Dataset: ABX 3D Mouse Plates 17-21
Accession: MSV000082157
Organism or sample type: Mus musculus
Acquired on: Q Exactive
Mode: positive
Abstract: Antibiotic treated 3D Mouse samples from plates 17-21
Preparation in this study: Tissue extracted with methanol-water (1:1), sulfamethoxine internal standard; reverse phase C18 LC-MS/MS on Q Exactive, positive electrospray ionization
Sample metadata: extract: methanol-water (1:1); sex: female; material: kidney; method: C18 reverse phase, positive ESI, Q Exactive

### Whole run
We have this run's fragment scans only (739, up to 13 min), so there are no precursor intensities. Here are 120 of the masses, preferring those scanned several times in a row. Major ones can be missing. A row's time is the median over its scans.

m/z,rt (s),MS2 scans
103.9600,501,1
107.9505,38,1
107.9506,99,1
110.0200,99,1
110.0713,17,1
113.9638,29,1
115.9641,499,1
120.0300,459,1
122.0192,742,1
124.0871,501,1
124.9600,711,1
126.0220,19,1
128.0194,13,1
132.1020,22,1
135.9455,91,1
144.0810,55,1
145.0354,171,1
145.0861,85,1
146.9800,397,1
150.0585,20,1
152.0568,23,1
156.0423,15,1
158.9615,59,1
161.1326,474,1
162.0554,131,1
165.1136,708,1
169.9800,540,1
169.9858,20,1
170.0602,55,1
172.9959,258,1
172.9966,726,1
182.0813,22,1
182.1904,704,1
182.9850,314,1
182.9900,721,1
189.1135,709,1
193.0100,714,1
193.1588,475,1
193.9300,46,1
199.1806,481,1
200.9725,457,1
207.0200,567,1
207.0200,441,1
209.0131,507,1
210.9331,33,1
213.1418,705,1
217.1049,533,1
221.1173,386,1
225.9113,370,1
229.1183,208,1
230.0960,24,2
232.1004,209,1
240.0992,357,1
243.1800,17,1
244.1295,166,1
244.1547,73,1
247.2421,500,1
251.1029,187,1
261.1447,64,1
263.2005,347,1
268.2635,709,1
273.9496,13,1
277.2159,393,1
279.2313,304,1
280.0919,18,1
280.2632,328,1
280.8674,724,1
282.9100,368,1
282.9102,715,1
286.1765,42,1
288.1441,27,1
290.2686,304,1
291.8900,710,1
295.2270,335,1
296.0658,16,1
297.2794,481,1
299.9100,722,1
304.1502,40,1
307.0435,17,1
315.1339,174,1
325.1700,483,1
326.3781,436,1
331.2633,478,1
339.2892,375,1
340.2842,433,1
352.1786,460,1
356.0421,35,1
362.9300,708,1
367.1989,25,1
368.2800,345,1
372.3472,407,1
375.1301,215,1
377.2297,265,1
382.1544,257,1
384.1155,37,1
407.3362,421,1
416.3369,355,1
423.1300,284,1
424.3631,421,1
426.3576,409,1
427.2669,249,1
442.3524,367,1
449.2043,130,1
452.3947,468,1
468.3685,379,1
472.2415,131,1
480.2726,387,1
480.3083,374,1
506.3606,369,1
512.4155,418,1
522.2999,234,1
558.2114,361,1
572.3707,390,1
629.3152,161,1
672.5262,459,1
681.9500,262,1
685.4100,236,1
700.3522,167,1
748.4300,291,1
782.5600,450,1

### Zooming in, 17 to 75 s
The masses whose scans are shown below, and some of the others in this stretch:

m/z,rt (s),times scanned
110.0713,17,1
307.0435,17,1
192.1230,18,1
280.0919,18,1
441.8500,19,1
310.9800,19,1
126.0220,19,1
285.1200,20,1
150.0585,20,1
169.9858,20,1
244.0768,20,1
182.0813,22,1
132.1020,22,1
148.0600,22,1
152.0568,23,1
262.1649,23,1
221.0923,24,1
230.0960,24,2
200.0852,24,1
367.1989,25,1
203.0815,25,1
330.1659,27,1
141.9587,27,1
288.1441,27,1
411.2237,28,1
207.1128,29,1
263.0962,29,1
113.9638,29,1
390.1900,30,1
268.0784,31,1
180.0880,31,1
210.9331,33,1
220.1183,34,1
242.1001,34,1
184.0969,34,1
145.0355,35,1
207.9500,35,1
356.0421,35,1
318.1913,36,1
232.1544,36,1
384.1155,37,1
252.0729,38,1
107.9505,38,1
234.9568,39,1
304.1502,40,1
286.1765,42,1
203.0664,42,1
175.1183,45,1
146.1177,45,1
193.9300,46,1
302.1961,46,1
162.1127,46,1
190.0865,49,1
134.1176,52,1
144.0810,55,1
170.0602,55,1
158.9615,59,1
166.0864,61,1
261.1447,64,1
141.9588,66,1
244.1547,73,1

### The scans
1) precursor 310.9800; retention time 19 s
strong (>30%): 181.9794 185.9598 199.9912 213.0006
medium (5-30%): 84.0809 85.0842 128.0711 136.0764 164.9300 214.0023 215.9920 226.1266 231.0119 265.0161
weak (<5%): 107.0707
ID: Low-mass fragments fit 84.0809 C5H10N+.

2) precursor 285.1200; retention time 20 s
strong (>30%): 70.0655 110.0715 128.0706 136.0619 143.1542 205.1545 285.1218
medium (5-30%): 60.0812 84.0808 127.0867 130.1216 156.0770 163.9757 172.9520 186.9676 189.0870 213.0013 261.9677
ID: Neutral losses: HPO3 to 205.1545. Low-mass fragments fit 156.0770 C6H10N3O2+, 143.1542 C8H19N2+, 136.0619 C5H6N5+, 128.0706 C6H10NO2+, 127.0867 C6H11N2O+, 110.0715 C5H8N3+, 84.0808 C5H10N+, 70.0655 C4H8N+, 60.0812 C3H10N+.

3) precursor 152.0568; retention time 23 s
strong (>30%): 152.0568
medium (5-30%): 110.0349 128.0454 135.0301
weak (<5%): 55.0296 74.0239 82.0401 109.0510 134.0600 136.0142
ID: The ion is C5H6N5O+. (p = 1.00). Likely class: Imidazopyrimidines.
Assigned peaks: 152.0568 C5H6N5O+ precursor; 135.0301 C5H3N4O+ (NH3 lost); 110.0349 C4H4N3O+ (CH2N2 lost); 109.0510 C4H5N4+ (HNCO lost)

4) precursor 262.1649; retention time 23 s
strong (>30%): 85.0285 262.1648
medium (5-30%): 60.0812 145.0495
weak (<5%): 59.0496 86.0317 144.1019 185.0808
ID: CAR 5:0;O, C12H23NO5, [M+H]+; acylcarnitine by its class-specific fragments.
Assigned peaks: 262.1648 C12H24NO5+ precursor; 185.0808 C9H13O4+; 145.0495 C6H9O4+; 85.0285 C4H5O2+; 60.0812 C3H10N+; 59.0496 C3H7O+

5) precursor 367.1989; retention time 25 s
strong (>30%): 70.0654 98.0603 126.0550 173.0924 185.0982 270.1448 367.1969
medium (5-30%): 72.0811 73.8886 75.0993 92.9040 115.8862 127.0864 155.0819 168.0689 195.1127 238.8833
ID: Ion C17H27N4O5+, likely [M+H]+ of C17H26N4O5; structure open. (p = 0.97). Likely class: Polypeptides.
Candidates for C17H26N4O5 [M+H]+, with the chance of each: O=C(O)CNC(=O)C1CCCN1C(=O)C1CCCN1C(=O)C1CCCN1 (in silico): 9%; O=C(O)C1CCCN1C(=O)CNC(=O)C1CCCN1C(=O)C1CCCN1 (in silico): 7%; none of these: 84%
Assigned peaks: 367.1969 C17H27N4O5+ precursor; 270.1448 C12H20N3O4+ (C5H7NO lost); 195.1127 C10H15N2O2+; 173.0924 C7H13N2O3+; 155.0819 C7H11N2O2+; 127.0864 C6H11N2O+; 126.0550 C6H8NO2+; 98.0603 C5H8NO+; 72.0811 C4H10N+; 70.0654 C4H8N+

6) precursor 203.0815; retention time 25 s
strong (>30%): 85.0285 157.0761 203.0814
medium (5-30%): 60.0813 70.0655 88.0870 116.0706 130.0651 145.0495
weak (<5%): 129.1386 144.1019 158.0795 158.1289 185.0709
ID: Ion C11H11N2O2+, likely [M+H]+ of C11H10N2O2; structure open. (p = 0.90).
Assigned peaks: 203.0814 C11H11N2O2+ precursor; 185.0709 C11H9N2O+ (H2O lost); 157.0761 C10H9N2+ (CH2O2 lost); 130.0651 C9H8N+ (C2H3NO2 lost); 85.0285 C4H5O2+

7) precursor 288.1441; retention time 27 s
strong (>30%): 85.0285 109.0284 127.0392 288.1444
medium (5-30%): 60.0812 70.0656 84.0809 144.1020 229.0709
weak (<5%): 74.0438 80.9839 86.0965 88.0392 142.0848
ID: The ion is C13H22NO6+. (p = 1.00). Likely class: Fatty Acyls.
Assigned peaks: 288.1444 C13H22NO6+ precursor; 229.0709 C10H13O6+ (C3H9N lost); 144.1020 C7H14NO2+; 127.0392 C6H7O3+; 109.0284 C6H5O2+; 88.0392 C3H6NO2+; 86.0965 C5H12N+; 85.0285 C4H5O2+; 84.0809 C5H10N+; 70.0656 C4H8N+; 60.0812 C3H10N+

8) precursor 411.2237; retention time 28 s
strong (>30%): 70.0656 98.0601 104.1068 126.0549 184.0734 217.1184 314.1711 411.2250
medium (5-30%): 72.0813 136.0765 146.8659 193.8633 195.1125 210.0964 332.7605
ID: Low-mass fragments fit 126.0549 C6H8NO2+, 104.1068 C5H14NO+, 98.0601 C5H8NO+, 72.0813 C4H10N+, 70.0656 C4H8N+. Ranked ion formulas (unconfirmed): C19H31N4O6+, score 0.18.

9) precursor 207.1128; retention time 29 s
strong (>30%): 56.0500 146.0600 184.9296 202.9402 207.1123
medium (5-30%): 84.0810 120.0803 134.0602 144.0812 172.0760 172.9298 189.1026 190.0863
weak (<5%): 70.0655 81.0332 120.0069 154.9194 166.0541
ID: Tentative composition C11H15N2O2+. (p = 0.86).
Assigned peaks: 207.1123 C11H15N2O2+ precursor; 190.0863 C11H12NO2+ (NH3 lost); 189.1026 C11H13N2O+ (H2O lost); 172.0760 C11H10NO+ (H2O + NH3 lost); 146.0600 C9H8NO+ (C2H7NO lost); 144.0812 C10H10N+ (CH5NO2 lost); 134.0602 C8H8NO+ (C3H7NO lost); 120.0803 C8H10N+ (C3H5NO2 lost); 84.0810 C5H10N+; 81.0332 C5H5O+; 56.0500 C3H6N+

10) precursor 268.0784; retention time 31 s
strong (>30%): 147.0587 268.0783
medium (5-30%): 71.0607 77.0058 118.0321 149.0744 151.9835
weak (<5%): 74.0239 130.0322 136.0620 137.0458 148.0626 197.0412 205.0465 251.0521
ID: Ion C8H18N3O3S2+, likely [M+H]+ of C8H17N3O3S2; structure open. (p = 0.97). Likely class: Carboxylic acids and derivatives.
Candidates for C8H17N3O3S2 [M+H]+, with the chance of each: NCCC(=O)NCCSSCC(N)C(=O)O (in silico): 21%; none of these: 79%
Assigned peaks: 268.0783 C8H18N3O3S2+ precursor; 151.9835 C3H6NO2S2+; 149.0744 C5H13N2OS+; 147.0587 C5H11N2OS+; 130.0322 C5H8NOS+; 118.0321 C4H8NOS+; 77.0058 C2H5OS+; 71.0607 C3H7N2+

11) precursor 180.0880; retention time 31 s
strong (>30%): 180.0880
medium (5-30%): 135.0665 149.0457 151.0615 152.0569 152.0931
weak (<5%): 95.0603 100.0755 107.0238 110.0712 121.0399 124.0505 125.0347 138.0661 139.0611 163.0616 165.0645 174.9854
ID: Ion C7H10N5O+, likely [M+H]+ of C7H9N5O; structure open. (p = 0.85).
Assigned peaks: 180.0880 C7H10N5O+ precursor; 165.0645 C6H7N5O+•; 163.0616 C7H7N4O+ (NH3 lost); 152.0931 C6H10N5+ (CO lost); 152.0569 C5H6N5O+ (C2H4 lost); 151.0615 C6H7N4O+ (CH3N lost); 149.0457 C6H5N4O+ (CH5N lost); 139.0611 C5H7N4O+ (C2H3N lost); 138.0661 C6H8N3O+ (CH2N2 lost); 135.0665 C6H7N4+ (CH3NO lost); 124.0505 C5H6N3O+ (C2H4N2 lost); 121.0399 C6H5N2O+ (CH5N3 lost); 110.0712 C5H8N3+ (C2H2N2O lost); 107.0238 C5H3N2O+ (C2H7N3 lost); 95.0603 C5H7N2+ (C2H3N3O lost)

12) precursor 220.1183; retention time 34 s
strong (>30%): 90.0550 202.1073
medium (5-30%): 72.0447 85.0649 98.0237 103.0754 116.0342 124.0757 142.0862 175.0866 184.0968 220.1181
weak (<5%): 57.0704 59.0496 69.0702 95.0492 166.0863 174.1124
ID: C9H17NO5, seen as [M+H]+. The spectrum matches pantothenic acid, CC(C)(CO)C(O)C(=O)NCCC(=O)O (MSI level 2). Belongs to Organic oxygen compounds > Organooxygen compounds.
Assigned peaks: 220.1181 C9H18NO5+ precursor; 202.1073 C9H16NO4+ (H2O lost); 184.0968 C9H14NO3+ (2 H2O lost); 174.1124 C8H16NO3+ (CH2O2 lost); 166.0863 C9H12NO2+ (3 H2O lost); 142.0862 C7H12NO2+ (C2H6O3 lost); 124.0757 C7H10NO+; 116.0342 C4H6NO3+ from *C(=O)NCCC(=O)O; 103.0754 C5H11O2+ from *C(O)C(C)(C)CO; 98.0237 C4H4NO2+; 95.0492 C6H7O+; 90.0550 C3H8NO2+; 85.0649 C5H9O+; 72.0447 C3H6NO+; 69.0702 C5H9+; 59.0496 C3H7O+; 57.0704 C4H9+

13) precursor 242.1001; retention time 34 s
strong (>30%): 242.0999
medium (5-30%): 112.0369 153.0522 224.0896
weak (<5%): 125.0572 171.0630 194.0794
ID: Comes out with scan 12, and the two masses fit one molecule, C9H17NO5, as [M+H]+ there and [M+Na]+ here. Level 2: pantothenic acid | C9H17NO5 | [M+Na]+ | CC(C)(CO)C(O)C(=O)NCCC(=O)O. Compound class: Organic oxygen compounds > Organooxygen compounds.
Assigned peaks: 242.0999 C9H17NNaO5+ precursor; 224.0896 C9H15NNaO4+ (H2O lost); 194.0794 C8H13NNaO3+ (CH4O2 lost); 171.0630 C6H12NaO4+ (C3H5NO lost); 153.0522 C6H10NaO3+ (C3H7NO2 lost); 125.0572 C5H10NaO2+; 112.0369 C3H7NNaO2+

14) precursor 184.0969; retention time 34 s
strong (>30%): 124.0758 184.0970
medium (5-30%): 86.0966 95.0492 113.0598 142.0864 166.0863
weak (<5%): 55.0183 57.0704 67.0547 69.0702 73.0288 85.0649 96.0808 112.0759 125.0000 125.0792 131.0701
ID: Appears at about the same time as scan 12, and the two masses fit one molecule, C9H17NO5, as [M+H]+ there and [M+H-2H2O]+ here. So this ion is probably C9H14NO3+.
Assigned peaks: 184.0970 C9H14NO3+ precursor; 166.0863 C9H12NO2+ (H2O lost); 142.0864 C7H12NO2+ (C2H2O lost); 124.0758 C7H10NO+ (C2H4O2 lost); 113.0598 C6H9O2+ (C3H5NO lost); 96.0808 C6H10N+ (C3H4O3 lost); 95.0492 C6H7O+ (C3H7NO2 lost); 86.0966 C5H12N+ (C4H2O3 lost); 67.0547 C5H7+

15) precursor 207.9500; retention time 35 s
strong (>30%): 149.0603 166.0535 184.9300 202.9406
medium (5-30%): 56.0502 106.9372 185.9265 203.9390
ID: Likely inorganic or metal-containing ion. (p = 0.80)

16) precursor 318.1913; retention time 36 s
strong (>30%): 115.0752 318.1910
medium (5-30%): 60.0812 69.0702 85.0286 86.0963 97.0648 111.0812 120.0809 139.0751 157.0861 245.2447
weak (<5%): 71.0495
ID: The ion is C15H28NO6+. (p = 0.99).
Assigned peaks: 318.1910 C15H28NO6+ precursor; 157.0861 C8H13O3+; 139.0751 C8H11O2+; 120.0809 C8H10N+; 115.0752 C6H11O2+; 111.0812 C7H11O+; 97.0648 C6H9O+; 86.0963 C5H12N+; 85.0286 C4H5O2+; 71.0495 C4H7O+; 69.0702 C5H9+; 60.0812 C3H10N+

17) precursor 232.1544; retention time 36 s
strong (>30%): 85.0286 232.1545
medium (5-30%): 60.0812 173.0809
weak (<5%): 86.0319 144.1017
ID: CAR 4:0, C11H22NO4, [M]+ (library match). Belongs to acylcarnitine.
Assigned peaks: 232.1545 C11H22NO4+ precursor; 173.0809 C8H13O4+ (C3H9N lost); 144.1017 C7H14NO2+ (C4H8O2 lost); 85.0286 C4H5O2+; 60.0812 C3H10N+

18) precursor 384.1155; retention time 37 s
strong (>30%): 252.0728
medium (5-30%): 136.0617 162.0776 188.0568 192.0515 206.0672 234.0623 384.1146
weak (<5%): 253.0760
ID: S-N6-succinyladenosine, C14H17N5O8, [M+H]+, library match (level 2). SMILES OC(=O)C(CC(=O)O)Nc1ncnc2c1ncn2C1OC(CO)C(O)C1O. Belongs to Nucleosides, nucleotides, and analogues > Purine nucleosides.
Assigned peaks: 384.1146 C14H18N5O8+ precursor; 252.0728 C9H10N5O4+ from *n1cnc2c(NC(CC(=O)O)C(=O)O)ncnc21; 234.0623 C9H8N5O3+; 206.0672 C8H8N5O2+; 192.0515 C7H6N5O2+; 188.0568 C8H6N5O+; 162.0776 C7H8N5+; 136.0617 C5H6N5+ protonated adenine

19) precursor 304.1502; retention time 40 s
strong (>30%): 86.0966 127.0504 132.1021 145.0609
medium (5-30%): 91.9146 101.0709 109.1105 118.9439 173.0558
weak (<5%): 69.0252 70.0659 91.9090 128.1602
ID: Ion C12H22N3O6+, likely [M+H]+ of C12H21N3O6; structure open. (p = 0.95).
Candidates for C12H21N3O6 [M+H]+, with the chance of each: Gly-Asp-Leu, CC(C)CC(NC(=O)C(CC(=O)O)NC(=O)CN)C(=O)O: 11%; Gly-Asp-Ile, CCC(C)C(NC(=O)C(CC(=O)O)NC(=O)CN)C(=O)O: 11%; none of these: 78%
Assigned peaks: 173.0558 C6H9N2O4+; 145.0609 C5H9N2O3+; 132.1021 C6H14NO2+; 127.0504 C5H7N2O2+; 101.0709 C4H9N2O+; 86.0966 C5H12N+; 70.0659 C4H8N+

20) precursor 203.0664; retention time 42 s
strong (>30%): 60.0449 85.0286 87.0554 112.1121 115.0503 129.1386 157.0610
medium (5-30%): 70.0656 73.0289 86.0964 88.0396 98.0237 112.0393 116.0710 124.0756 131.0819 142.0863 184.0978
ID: The ion is C7H11N2O5+. (p = 0.99). Likely class: Carboxylic acids and derivatives.
Assigned peaks: 157.0610 C6H9N2O3+ (CH2O2 lost); 131.0819 C5H11N2O2+ (C2O3 lost); 116.0710 C5H10NO2+ (C2HNO3 lost); 115.0503 C4H7N2O2+ (C3H4O3 lost); 112.0393 C5H6NO2+ (C2H5NO3 lost); 98.0237 C4H4NO2+; 88.0396 C3H6NO2+; 87.0554 C3H7N2O+; 85.0286 C4H5O2+; 73.0289 C3H5O2+; 70.0656 C4H8N+; 60.0449 C2H6NO+

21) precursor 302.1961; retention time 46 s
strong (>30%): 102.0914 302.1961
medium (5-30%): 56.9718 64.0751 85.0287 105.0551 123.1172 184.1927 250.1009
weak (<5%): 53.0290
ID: The ion is C15H28NO5+. (p = 0.91).
Candidates for C15H27NO5 [M+H]+, with the chance of each: CC(CC=O)CN(C(=O)OC(C)(C)C)C(=O)OC(C)(C)C: 11%; CC1(C)CC(OC(=O)CCC(=O)O)CC(C)(C)N1CCO: 6%; none of these: 83%
Assigned peaks: 302.1961 C15H28NO5+ precursor; 123.1172 C9H15+; 105.0551 C4H9O3+; 102.0914 C5H12NO+; 85.0287 C4H5O2+

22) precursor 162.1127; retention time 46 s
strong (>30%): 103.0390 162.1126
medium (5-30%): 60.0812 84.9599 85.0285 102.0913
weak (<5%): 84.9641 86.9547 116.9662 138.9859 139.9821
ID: The ion is C7H16NO3+. (p = 1.00). Likely class: Organonitrogen compounds.
Assigned peaks: 162.1126 C7H16NO3+ precursor; 103.0390 C4H7O3+ (C3H9N lost); 102.0913 C5H12NO+ (C2H4O2 lost); 85.0285 C4H5O2+; 60.0812 C3H10N+

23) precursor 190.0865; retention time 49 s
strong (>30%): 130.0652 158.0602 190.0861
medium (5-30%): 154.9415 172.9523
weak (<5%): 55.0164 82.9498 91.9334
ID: The ion is C11H12NO2+. (p = 0.99).
Candidates for C11H11NO2 [M+H]+, with the chance of each: 1-(1H-indol-3-yl)-2-methoxyethanone, COCC(=O)c1c[nH]c2ccccc12: 7%; Methyl 2-(1H-indol-2-yl)acetate, COC(=O)Cc1cc2ccccc2[nH]1: 3%; none of these: 90%
Assigned peaks: 190.0861 C11H12NO2+ precursor; 158.0602 C10H8NO+ (CH4O lost); 130.0652 C9H8N+ (C2H4O2 lost)

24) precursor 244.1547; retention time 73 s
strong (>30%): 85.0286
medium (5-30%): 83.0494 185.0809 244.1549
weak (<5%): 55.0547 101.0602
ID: Lipid CAR 5:1 (C12H22NO4, [M]+), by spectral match. Belongs to acylcarnitine.
Assigned peaks: 244.1549 C12H22NO4+ precursor; 185.0809 C9H13O4+ (C3H9N lost); 101.0602 C5H9O2+; 85.0286 C4H5O2+; 83.0494 C5H7O+; 55.0547 C4H7+

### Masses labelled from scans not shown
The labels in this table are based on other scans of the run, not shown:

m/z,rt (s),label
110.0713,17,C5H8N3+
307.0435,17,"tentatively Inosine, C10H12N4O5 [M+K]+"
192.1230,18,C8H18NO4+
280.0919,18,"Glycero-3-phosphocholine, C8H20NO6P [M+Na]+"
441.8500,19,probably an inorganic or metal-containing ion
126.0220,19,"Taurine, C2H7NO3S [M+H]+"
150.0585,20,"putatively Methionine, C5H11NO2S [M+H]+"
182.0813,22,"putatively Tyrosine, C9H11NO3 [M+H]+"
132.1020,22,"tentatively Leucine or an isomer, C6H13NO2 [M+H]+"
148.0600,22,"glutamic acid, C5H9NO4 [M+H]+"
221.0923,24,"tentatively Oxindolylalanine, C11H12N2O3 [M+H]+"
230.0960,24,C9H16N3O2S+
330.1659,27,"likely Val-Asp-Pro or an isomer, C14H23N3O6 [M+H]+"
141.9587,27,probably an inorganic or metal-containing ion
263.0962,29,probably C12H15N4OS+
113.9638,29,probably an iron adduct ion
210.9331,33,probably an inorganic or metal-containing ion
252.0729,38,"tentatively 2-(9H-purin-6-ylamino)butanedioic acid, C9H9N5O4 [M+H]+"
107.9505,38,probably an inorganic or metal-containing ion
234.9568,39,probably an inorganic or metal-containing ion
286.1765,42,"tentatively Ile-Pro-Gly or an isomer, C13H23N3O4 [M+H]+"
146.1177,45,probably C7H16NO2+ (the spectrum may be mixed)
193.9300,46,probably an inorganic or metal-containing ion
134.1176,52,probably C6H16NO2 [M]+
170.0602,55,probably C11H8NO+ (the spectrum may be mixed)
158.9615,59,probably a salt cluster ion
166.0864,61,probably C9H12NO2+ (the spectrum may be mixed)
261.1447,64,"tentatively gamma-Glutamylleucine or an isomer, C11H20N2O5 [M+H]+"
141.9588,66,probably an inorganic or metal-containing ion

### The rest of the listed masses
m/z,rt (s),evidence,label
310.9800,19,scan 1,unknown
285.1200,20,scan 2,unknown
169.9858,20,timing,probably [M+2Na-H]+ of the molecule that gives 126.0220 (Taurine)
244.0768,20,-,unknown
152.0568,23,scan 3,C5H6N5O+
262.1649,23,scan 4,"CAR 5:0;O, C12H23NO5 [M+H]+"
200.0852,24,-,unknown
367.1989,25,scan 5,probably C17H26N4O5 [M+H]+
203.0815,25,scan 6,probably C11H10N2O2 [M+H]+
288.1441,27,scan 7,C13H22NO6+
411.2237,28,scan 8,unknown
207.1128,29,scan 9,tentatively C11H15N2O2+
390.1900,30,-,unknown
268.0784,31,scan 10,probably C8H17N3O3S2 [M+H]+
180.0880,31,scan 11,probably C7H9N5O [M+H]+
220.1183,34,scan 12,"putatively pantothenic acid, C9H17NO5 [M+H]+"
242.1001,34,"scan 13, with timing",probably [M+Na]+ of the molecule that gives 220.1183 (putatively pantothenic acid)
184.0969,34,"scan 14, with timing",probably [M+H-2H2O]+ of the molecule that gives 220.1183 (putatively pantothenic acid)
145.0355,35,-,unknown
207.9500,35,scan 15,probably an inorganic or metal-containing ion
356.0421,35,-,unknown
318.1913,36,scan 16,C15H28NO6+
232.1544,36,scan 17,"putatively CAR 4:0, C11H22NO4 [M]+"
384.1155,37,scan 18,"putatively S-N6-succinyladenosine, C14H17N5O8 [M+H]+"
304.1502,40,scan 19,probably C12H21N3O6 [M+H]+
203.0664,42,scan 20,C7H11N2O5+
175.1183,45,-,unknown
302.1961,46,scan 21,C15H28NO5+
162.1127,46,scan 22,C7H16NO3+
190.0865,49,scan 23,C11H12NO2+
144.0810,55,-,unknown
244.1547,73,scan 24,"putatively CAR 5:1, C12H22NO4 [M]+"

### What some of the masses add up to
- At 19 s, 2 masses probably come from one molecule, Taurine (C2H7NO3S): 126.0220 [M+H]+ and 169.9858 [M+2Na-H]+.
- At 34 s, 3 masses probably come from one molecule, putatively pantothenic acid (C9H17NO5): 220.1183 [M+H]+, 242.1001 [M+Na]+ and 184.0969 [M+H-2H2O]+.